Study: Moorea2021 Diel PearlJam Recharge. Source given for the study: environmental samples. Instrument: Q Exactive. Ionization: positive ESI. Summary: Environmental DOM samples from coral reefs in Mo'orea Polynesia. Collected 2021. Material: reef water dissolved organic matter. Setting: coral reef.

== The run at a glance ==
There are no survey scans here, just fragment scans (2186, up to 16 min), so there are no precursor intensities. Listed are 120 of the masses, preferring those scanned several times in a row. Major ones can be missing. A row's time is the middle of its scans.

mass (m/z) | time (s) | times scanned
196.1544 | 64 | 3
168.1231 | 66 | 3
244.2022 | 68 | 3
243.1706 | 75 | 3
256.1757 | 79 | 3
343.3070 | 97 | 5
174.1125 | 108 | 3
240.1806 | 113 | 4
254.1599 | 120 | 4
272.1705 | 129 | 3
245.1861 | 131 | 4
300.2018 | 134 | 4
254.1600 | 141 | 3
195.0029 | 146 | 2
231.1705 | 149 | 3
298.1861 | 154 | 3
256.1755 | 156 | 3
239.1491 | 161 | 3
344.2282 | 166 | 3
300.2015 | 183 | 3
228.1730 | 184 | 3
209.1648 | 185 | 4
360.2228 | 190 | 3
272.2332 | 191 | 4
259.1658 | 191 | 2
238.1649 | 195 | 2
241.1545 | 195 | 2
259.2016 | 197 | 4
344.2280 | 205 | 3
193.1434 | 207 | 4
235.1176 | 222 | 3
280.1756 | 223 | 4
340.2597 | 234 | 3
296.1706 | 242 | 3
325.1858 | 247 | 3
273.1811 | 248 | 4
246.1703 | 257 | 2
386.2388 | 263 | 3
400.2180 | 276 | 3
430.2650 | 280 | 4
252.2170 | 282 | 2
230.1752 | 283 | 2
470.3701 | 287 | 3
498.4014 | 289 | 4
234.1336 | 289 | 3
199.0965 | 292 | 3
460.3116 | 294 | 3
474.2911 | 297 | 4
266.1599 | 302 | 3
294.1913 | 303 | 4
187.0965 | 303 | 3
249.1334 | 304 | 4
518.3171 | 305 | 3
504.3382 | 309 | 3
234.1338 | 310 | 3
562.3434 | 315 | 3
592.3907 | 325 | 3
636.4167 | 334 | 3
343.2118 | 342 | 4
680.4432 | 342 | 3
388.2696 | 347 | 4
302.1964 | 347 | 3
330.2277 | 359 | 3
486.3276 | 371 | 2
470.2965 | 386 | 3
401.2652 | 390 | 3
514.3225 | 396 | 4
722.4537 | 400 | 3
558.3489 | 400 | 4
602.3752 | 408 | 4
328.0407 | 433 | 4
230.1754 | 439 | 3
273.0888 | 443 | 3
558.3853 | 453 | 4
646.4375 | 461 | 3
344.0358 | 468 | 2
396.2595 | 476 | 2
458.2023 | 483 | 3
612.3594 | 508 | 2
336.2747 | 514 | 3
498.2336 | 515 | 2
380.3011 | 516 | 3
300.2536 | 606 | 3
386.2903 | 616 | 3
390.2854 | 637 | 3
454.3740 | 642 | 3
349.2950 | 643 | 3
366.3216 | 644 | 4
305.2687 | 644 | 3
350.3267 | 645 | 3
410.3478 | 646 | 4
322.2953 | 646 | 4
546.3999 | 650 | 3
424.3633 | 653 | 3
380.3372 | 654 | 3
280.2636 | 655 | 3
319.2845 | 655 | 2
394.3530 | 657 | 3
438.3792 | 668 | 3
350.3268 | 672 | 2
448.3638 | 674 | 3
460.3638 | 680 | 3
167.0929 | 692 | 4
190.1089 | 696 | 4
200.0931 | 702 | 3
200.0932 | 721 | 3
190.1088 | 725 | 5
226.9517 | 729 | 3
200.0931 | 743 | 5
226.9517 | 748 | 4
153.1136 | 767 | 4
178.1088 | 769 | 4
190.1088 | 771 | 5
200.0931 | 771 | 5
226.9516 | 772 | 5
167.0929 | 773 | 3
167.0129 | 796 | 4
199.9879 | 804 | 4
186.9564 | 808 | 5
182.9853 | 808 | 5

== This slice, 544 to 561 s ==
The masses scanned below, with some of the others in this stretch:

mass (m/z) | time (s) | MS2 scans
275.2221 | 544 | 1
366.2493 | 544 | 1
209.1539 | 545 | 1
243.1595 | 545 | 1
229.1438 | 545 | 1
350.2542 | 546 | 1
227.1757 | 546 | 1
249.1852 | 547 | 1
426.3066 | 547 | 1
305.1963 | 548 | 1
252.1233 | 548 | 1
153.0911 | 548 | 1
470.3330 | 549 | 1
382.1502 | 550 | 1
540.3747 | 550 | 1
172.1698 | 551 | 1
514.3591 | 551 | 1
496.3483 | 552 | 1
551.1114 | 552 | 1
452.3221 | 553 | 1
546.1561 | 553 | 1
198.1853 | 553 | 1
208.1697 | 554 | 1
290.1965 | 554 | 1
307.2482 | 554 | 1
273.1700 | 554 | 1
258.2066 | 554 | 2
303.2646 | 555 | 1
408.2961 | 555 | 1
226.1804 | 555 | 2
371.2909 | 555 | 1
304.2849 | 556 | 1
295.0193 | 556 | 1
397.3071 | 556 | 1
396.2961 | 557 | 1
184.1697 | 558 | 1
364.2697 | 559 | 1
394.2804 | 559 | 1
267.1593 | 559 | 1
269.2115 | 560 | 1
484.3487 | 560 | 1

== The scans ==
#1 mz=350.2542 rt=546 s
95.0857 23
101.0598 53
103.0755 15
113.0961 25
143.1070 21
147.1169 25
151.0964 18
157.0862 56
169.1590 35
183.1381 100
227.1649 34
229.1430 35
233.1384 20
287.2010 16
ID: Best ion formula, uncertain: C17H36NO6+. (p = 0.57).
Peak assignments: 95.0857: C7H11+ | 101.0598: C5H9O2+ | 103.0755: C5H11O2+ | 113.0961: C7H13O+ | 143.1070: C8H15O2+ | 147.1169: C11H15+ | 151.0964: C6H15O4+ | 157.0862: C8H13O3+ | 169.1590: C11H21O+ | 183.1381: C11H19O2+ | 233.1384: C11H21O5+

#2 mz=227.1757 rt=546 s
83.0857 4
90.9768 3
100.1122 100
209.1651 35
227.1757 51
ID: The ion is C12H23N2O2+. (p = 1.00).
Peak assignments: 100.1122: C6H14N+ | 209.1651: C12H21N2O+ (H2O lost) | 227.1757: C12H23N2O2+ (precursor)

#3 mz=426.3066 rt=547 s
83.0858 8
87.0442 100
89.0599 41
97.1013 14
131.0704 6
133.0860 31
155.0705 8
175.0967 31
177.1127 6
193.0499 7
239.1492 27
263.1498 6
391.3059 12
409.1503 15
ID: C20H44NO8+; most likely C20H40O8 as [M+NH4]+. No structure assigned. (p = 0.86).
Peak assignments: 83.0858: C6H11+ | 87.0442: C4H7O2+ | 89.0599: C4H9O2+ | 97.1013: C7H13+ | 131.0704: C6H11O3+ | 133.0860: C6H13O3+ | 155.0705: C8H11O3+ | 175.0967: C8H15O4+ | 177.1127: C8H17O4+ | 239.1492: C10H23O6+

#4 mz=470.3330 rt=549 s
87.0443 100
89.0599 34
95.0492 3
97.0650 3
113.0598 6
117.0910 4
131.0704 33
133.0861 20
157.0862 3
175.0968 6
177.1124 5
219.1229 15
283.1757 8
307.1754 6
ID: C22H48NO9+; most likely C22H44O9 as [M+NH4]+. No structure assigned. (p = 0.95).
Peak assignments: 87.0443: C4H7O2+ | 89.0599: C4H9O2+ | 113.0598: C6H9O2+ | 117.0910: C6H13O2+ | 131.0704: C6H11O3+ | 133.0861: C6H13O3+ | 175.0968: C8H15O4+ | 177.1124: C8H17O4+ | 219.1229: C10H19O5+ | 283.1757: C12H27O7+

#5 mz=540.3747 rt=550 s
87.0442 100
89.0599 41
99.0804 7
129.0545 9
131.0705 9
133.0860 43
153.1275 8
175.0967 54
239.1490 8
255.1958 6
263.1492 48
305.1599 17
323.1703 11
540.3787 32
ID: C26H54NO10+; most likely C26H50O10 as [M+NH4]+. No structure assigned. (p = 0.88).
Peak assignments: 87.0442: C4H7O2+ | 89.0599: C4H9O2+ | 99.0804: C6H11O+ | 129.0545: C6H9O3+ | 131.0705: C6H11O3+ | 133.0860: C6H13O3+ | 153.1275: C10H17O+ | 175.0967: C8H15O4+ | 239.1490: C10H23O6+ | 255.1958: C15H27O3+ | 263.1492: C12H23O6+ | 323.1703: C14H27O8+ | 540.3787: C26H54NO10+ (precursor)

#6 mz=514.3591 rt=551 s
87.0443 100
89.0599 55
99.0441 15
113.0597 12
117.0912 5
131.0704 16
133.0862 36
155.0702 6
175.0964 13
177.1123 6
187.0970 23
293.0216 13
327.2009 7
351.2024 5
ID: C24H52NO10+; most likely C24H48O10 as [M+NH4]+. No structure assigned. (p = 0.93).
Peak assignments: 87.0443: C4H7O2+ | 89.0599: C4H9O2+ | 99.0441: C5H7O2+ | 113.0597: C6H9O2+ | 117.0912: C6H13O2+ | 131.0704: C6H11O3+ | 133.0862: C6H13O3+ | 155.0702: C8H11O3+ | 175.0964: C8H15O4+ | 177.1123: C8H17O4+ | 187.0970: C9H15O4+ | 327.2009: C14H31O8+

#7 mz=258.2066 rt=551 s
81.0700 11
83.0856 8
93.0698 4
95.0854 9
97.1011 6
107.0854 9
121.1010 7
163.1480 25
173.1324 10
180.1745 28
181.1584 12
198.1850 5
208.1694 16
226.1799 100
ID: The ion is C14H28NO3+. (p = 1.00). Likely class: Fatty Acyls.
Peak assignments: 81.0700: C6H9+ | 83.0856: C6H11+ | 93.0698: C7H9+ | 95.0854: C7H11+ | 97.1011: C7H13+ | 107.0854: C8H11+ | 121.1010: C9H13+ | 163.1480: C12H19+ | 173.1324: C13H17+ | 180.1745: C12H22N+ (C2H6O3 lost) | 181.1584: C12H21O+ (C2H7NO2 lost) | 198.1850: C12H24NO+ (C2H4O2 lost) | 208.1694: C13H22NO+ | 226.1799: C13H24NO2+ (CH4O lost)

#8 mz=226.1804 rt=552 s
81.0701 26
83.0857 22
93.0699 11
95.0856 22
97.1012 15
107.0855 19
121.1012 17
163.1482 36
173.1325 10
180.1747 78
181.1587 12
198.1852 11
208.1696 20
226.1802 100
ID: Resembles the [M+H-H2O]+ spectrum of Brassylic acid (O=C(O)CCCCCCCCCCCC(=O)O, m/z 227.1642); the precursor differs by +HN -O. Ion formula C13H24NO2+. Probably O replaced by NH (such as acid to amide); the site is not known. Treat the relationship as a lead only.
Peak assignments: 81.0701: C6H9+ | 83.0857: C6H11+ | 93.0699: C7H9+ | 95.0856: C7H11+ | 97.1012: C7H13+ | 107.0855: C8H11+ | 121.1012: C9H13+ | 163.1482: C12H19+ (CH5NO2 lost) | 173.1325: C13H17+ (2 H2O + NH3 lost) | 180.1747: C12H22N+ (CH2O2 lost) | 181.1587: C12H21O+ (CH3NO lost) | 208.1696: C13H22NO+ (H2O lost) | 226.1802: C13H24NO2+ (precursor)

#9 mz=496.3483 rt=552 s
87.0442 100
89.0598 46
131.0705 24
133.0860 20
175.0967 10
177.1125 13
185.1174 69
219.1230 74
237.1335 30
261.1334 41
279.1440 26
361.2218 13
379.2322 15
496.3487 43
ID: C24H50NO9+; most likely C24H46O9 as [M+NH4]+. No structure assigned. (p = 0.92).
Peak assignments: 87.0442: C4H7O2+ | 89.0598: C4H9O2+ | 131.0705: C6H11O3+ | 133.0860: C6H13O3+ | 175.0967: C8H15O4+ | 177.1125: C8H17O4+ | 185.1174: C10H17O3+ | 219.1230: C10H19O5+ | 237.1335: C10H21O6+ | 261.1334: C12H21O6+ | 279.1440: C12H23O7+ | 379.2322: C18H35O8+ | 496.3487: C24H50NO9+ (precursor)

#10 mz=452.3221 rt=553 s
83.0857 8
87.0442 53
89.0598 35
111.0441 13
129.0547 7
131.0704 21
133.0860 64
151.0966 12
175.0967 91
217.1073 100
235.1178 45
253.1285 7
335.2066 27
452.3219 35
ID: C22H46NO8+; most likely C22H42O8 as [M+NH4]+. No structure assigned. (p = 0.86).
Peak assignments: 83.0857: C6H11+ | 87.0442: C4H7O2+ | 89.0598: C4H9O2+ | 111.0441: C6H7O2+ | 129.0547: C6H9O3+ | 131.0704: C6H11O3+ | 133.0860: C6H13O3+ | 151.0966: C6H15O4+ | 175.0967: C8H15O4+ | 217.1073: C10H17O5+ | 235.1178: C10H19O6+ | 253.1285: C10H21O7+ | 335.2066: C16H31O7+ | 452.3219: C22H46NO8+ (precursor)

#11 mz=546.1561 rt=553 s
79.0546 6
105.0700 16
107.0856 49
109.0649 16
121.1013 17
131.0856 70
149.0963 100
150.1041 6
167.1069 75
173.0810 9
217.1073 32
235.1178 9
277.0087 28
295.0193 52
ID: Small ions: 173.0810 C8H13O4+, 149.0963 C10H13O+, 131.0856 C10H11+, 121.1013 C9H13+, 109.0649 C7H9O+, 107.0856 C8H11+, 105.0700 C8H9+, 79.0546 C6H7+. Candidate ion formulas, none certain: C17H34NNaO15P+, score 0.13; C21H28N3O14+, score 0.09.

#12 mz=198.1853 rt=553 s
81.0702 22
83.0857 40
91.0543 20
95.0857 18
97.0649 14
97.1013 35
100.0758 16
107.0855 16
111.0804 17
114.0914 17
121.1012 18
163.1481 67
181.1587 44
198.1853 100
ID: Level 3: related to the [M+H-H2O]+ ion of 3-hydroxylauric acid, CCCCCCCCCC(O)CC(=O)O, with +HN -O (-0.9840 Da). That gives C12H24NO+. Reads as O replaced by NH (such as acid to amide). Treat the relationship as a lead only.
Peak assignments: 81.0702: C6H9+ | 83.0857: C6H11+ | 95.0857: C7H11+ | 97.0649: C6H9O+ | 97.1013: C7H13+ | 100.0758: C5H10NO+ (C7H14 lost) | 107.0855: C8H11+ | 111.0804: C7H11O+ (C5H13N lost) | 114.0914: C6H12NO+ (C6H12 lost) | 121.1012: C9H13+ | 163.1481: C12H19+ (H2O + NH3 lost) | 181.1587: C12H21O+ (NH3 lost) | 198.1853: C12H24NO+ (precursor)

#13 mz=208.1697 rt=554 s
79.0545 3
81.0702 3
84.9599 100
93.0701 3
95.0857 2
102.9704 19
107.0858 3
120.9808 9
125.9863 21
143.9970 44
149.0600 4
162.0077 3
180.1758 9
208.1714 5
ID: The ion is C13H22NO+. This ion alone may not settle the call. Much of the strong signal is not assigned to this ion.

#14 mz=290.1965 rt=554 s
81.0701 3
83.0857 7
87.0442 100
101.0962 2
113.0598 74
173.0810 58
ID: The ion is C14H28NO5+. (p = 0.98).
Peak assignments: 83.0857: C6H11+ | 87.0442: C4H7O2+ | 113.0598: C6H9O2+ | 173.0810: C8H13O4+

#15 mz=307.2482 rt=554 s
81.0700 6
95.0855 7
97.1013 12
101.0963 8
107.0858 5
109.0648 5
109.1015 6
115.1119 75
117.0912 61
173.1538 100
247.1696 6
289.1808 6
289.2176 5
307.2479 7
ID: C16H35O5+; most likely C16H34O5 as [M+H]+. No structure assigned. (p = 0.98). Likely class: Organooxygen compounds.
Peak assignments: 81.0700: C6H9+ | 95.0855: C7H11+ | 97.1013: C7H13+ | 101.0963: C6H13O+ | 107.0858: C8H11+ | 109.0648: C7H9O+ | 109.1015: C8H13+ | 115.1119: C7H15O+ | 117.0912: C6H13O2+ | 173.1538: C10H21O2+ | 307.2479: C16H35O5+ (precursor)

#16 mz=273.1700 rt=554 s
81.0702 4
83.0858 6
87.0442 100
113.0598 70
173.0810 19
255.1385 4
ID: Best ion formula, uncertain: C14H25O5+. (p = 0.60).
Peak assignments: 81.0702: C6H9+ | 83.0858: C6H11+ | 87.0442: C4H7O2+ | 113.0598: C6H9O2+ | 173.0810: C8H13O4+

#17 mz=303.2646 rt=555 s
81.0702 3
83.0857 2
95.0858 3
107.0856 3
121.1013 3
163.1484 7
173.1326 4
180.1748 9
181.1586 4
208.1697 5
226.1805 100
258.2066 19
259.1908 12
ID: Best ion formula, uncertain: C16H35N2O3+. (p = 0.60).
Peak assignments: 163.1484: C12H19+ | 208.1697: C13H22NO+ | 226.1805: C13H24NO2+ | 258.2066: C14H28NO3+ (C2H7N lost)

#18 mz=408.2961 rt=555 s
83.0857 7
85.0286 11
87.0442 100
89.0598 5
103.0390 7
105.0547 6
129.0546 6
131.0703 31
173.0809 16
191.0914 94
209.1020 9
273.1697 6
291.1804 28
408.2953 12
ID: C20H42NO7+; most likely C20H38O7 as [M+NH4]+. No structure assigned. (p = 0.95).
Peak assignments: 83.0857: C6H11+ | 85.0286: C4H5O2+ | 87.0442: C4H7O2+ | 89.0598: C4H9O2+ | 103.0390: C4H7O3+ | 105.0547: C4H9O3+ | 129.0546: C6H9O3+ | 131.0703: C6H11O3+ | 173.0809: C8H13O4+ | 191.0914: C8H15O5+ | 209.1020: C8H17O6+ | 291.1804: C14H27O6+ | 408.2953: C20H42NO7+ (precursor)

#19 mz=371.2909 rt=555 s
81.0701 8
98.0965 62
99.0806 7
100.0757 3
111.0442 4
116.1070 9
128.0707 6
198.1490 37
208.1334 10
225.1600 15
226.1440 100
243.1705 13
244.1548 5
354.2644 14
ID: The ion is C20H39N2O4+. (p = 0.96).
Peak assignments: 81.0701: C6H9+ | 98.0965: C6H12N+ | 99.0806: C6H11O+ | 111.0442: C6H7O2+ | 116.1070: C6H14NO+ | 128.0707: C6H10NO2+ | 198.1490: C11H20NO2+ | 225.1600: C12H21N2O2+ | 226.1440: C12H20NO3+ | 243.1705: C12H23N2O3+ | 244.1548: C12H22NO4+ | 354.2644: C20H36NO4+ (NH3 lost)

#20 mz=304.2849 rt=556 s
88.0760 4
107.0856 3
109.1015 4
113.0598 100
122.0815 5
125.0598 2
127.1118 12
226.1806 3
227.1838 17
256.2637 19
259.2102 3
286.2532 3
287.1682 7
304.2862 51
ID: The ion is C17H38NO3+. (p = 0.95).
Peak assignments: 113.0598: C6H9O2+ | 122.0815: C4H12NO3+ | 127.1118: C8H15O+ | 256.2637: C16H34NO+ (CH4O2 lost) | 304.2862: C17H38NO3+ (precursor)

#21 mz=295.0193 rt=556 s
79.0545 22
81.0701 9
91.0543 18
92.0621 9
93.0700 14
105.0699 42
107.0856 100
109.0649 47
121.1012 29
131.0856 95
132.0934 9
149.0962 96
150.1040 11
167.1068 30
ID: Small ions: 93.0700 C7H9+, 91.0543 C7H7+, 81.0701 C6H9+, 79.0545 C6H7+.

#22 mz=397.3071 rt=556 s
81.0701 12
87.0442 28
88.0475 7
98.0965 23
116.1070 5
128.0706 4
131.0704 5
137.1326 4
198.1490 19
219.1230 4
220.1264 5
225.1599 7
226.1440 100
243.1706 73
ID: C22H41N2O4+; most likely C22H40N2O4 as [M+H]+. No structure assigned. (p = 0.86).
Peak assignments: 81.0701: C6H9+ | 87.0442: C4H7O2+ | 98.0965: C6H12N+ | 116.1070: C6H14NO+ | 128.0706: C6H10NO2+ | 131.0704: C6H11O3+ | 137.1326: C10H17+ | 198.1490: C11H20NO2+ | 225.1599: C12H21N2O2+ | 226.1440: C12H20NO3+ | 243.1706: C12H23N2O3+

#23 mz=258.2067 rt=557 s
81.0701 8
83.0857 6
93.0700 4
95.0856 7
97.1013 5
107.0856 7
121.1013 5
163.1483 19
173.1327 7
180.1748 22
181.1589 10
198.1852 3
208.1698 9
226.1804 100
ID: The ion is C14H28NO3+. (p = 1.00). Likely class: Fatty Acyls.
Peak assignments: 81.0701: C6H9+ | 83.0857: C6H11+ | 95.0856: C7H11+ | 97.1013: C7H13+ | 107.0856: C8H11+ | 121.1013: C9H13+ | 163.1483: C12H19+ | 173.1327: C13H17+ | 180.1748: C12H22N+ (C2H6O3 lost) | 181.1589: C12H21O+ (C2H7NO2 lost) | 208.1698: C13H22NO+ | 226.1804: C13H24NO2+ (CH4O lost)

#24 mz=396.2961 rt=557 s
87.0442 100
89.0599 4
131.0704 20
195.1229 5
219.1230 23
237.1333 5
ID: Candidate ion formulas, none certain: C19H42NO7+, score 0.84. The first would be C19H38O7 as [M+NH4]+. Under C19H42NO7+: peaks explained: 237.1333 C10H21O6+, 195.1229 C8H19O5+, 131.0704 C6H11O3+, 87.0442 C4H7O2+.

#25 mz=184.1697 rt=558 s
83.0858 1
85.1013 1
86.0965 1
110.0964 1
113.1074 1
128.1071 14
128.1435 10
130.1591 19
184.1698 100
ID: C11H22NO+; most likely C11H21NO as [M+H]+. No structure assigned. (p = 0.98).
Peak assignments: 83.0858: C6H11+ | 86.0965: C5H12N+ (C6H10O lost) | 110.0964: C7H12N+ (C4H10O lost) | 128.1071: C7H14NO+ (C4H8 lost) | 128.1435: C8H18N+ (C3H4O lost) | 130.1591: C8H20N+ (C3H2O lost) | 184.1698: C11H22NO+ (precursor)
Structure candidates for C11H21NO [M+H]+, most likely first: N,N-dibutylprop-2-enamide, C=CC(=O)N(CCCC)CCCC (0.14) | not listed (0.86)

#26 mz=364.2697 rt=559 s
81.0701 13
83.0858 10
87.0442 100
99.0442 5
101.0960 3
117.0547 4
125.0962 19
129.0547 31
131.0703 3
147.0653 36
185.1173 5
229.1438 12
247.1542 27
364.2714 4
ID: C18H38NO6+; most likely C18H34O6 as [M+NH4]+. No structure assigned. (p = 0.91).
Peak assignments: 81.0701: C6H9+ | 83.0858: C6H11+ | 87.0442: C4H7O2+ | 99.0442: C5H7O2+ | 117.0547: C5H9O3+ | 125.0962: C8H13O+ | 129.0547: C6H9O3+ | 147.0653: C6H11O4+ | 185.1173: C10H17O3+ | 247.1542: C12H23O5+ | 364.2714: C18H38NO6+ (precursor)

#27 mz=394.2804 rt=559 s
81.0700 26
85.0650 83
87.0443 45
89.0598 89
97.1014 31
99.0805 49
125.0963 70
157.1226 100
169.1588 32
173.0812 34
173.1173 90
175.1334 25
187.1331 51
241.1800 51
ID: Best ion formula, uncertain: C19H40NO7+. (p = 0.59).
Peak assignments: 81.0700: C6H9+ | 85.0650: C5H9O+ | 87.0443: C4H7O2+ | 89.0598: C4H9O2+ | 97.1014: C7H13+ | 99.0805: C6H11O+ | 125.0963: C8H13O+ | 157.1226: C9H17O2+ | 169.1588: C11H21O+ | 173.0812: C8H13O4+ | 173.1173: C9H17O3+ | 175.1334: C9H19O3+ | 187.1331: C10H19O3+

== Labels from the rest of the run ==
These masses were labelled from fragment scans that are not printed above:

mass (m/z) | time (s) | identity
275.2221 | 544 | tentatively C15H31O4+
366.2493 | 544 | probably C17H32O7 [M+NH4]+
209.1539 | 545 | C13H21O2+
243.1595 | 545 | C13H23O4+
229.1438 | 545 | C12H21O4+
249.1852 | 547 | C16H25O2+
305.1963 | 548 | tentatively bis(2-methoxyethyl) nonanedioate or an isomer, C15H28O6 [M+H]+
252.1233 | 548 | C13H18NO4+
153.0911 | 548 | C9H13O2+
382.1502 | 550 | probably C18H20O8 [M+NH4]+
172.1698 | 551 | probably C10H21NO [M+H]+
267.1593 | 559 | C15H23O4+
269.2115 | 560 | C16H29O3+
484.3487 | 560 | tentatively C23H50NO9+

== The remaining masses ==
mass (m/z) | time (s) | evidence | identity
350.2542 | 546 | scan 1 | tentatively C17H36NO6+
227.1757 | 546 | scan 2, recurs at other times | C12H23N2O2+ (perhaps background, or a peak's tail)
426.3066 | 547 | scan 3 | probably C20H40O8 [M+NH4]+, in a PEG-type series, so probably a contaminant
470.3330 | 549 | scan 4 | probably C22H44O9 [M+NH4]+, in a PEG-type series, so probably a contaminant
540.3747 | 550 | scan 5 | probably C26H50O10 [M+NH4]+, in a PEG-type series, so probably a contaminant
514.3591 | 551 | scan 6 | probably C24H48O10 [M+NH4]+, in a PEG-type series, so probably a contaminant
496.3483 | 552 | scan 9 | probably C24H46O9 [M+NH4]+, in a PEG-type series, so probably a contaminant
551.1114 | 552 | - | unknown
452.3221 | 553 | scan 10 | probably C22H42O8 [M+NH4]+, in a PEG-type series, so probably a contaminant
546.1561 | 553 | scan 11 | unknown
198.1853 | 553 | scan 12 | C12H24NO+
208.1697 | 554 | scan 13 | probably C13H22NO+ (the spectrum may be mixed)
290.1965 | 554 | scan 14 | C14H28NO5+
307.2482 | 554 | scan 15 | probably C16H34O5 [M+H]+
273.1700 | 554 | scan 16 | tentatively C14H25O5+
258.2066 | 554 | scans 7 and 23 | C14H28NO3+
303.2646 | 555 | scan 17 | tentatively C16H35N2O3+
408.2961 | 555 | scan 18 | probably C20H38O7 [M+NH4]+, in a PEG-type series, so probably a contaminant
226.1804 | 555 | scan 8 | C13H24NO2+
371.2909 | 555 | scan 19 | C20H39N2O4+
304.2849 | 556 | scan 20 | C17H38NO3+
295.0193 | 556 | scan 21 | unknown
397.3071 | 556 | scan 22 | probably C22H40N2O4 [M+H]+
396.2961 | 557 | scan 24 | unknown
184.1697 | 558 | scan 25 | probably C11H21NO [M+H]+
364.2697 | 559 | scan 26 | probably C18H34O6 [M+NH4]+, in a PEG-type series, so probably a contaminant
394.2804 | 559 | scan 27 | tentatively C19H40NO7+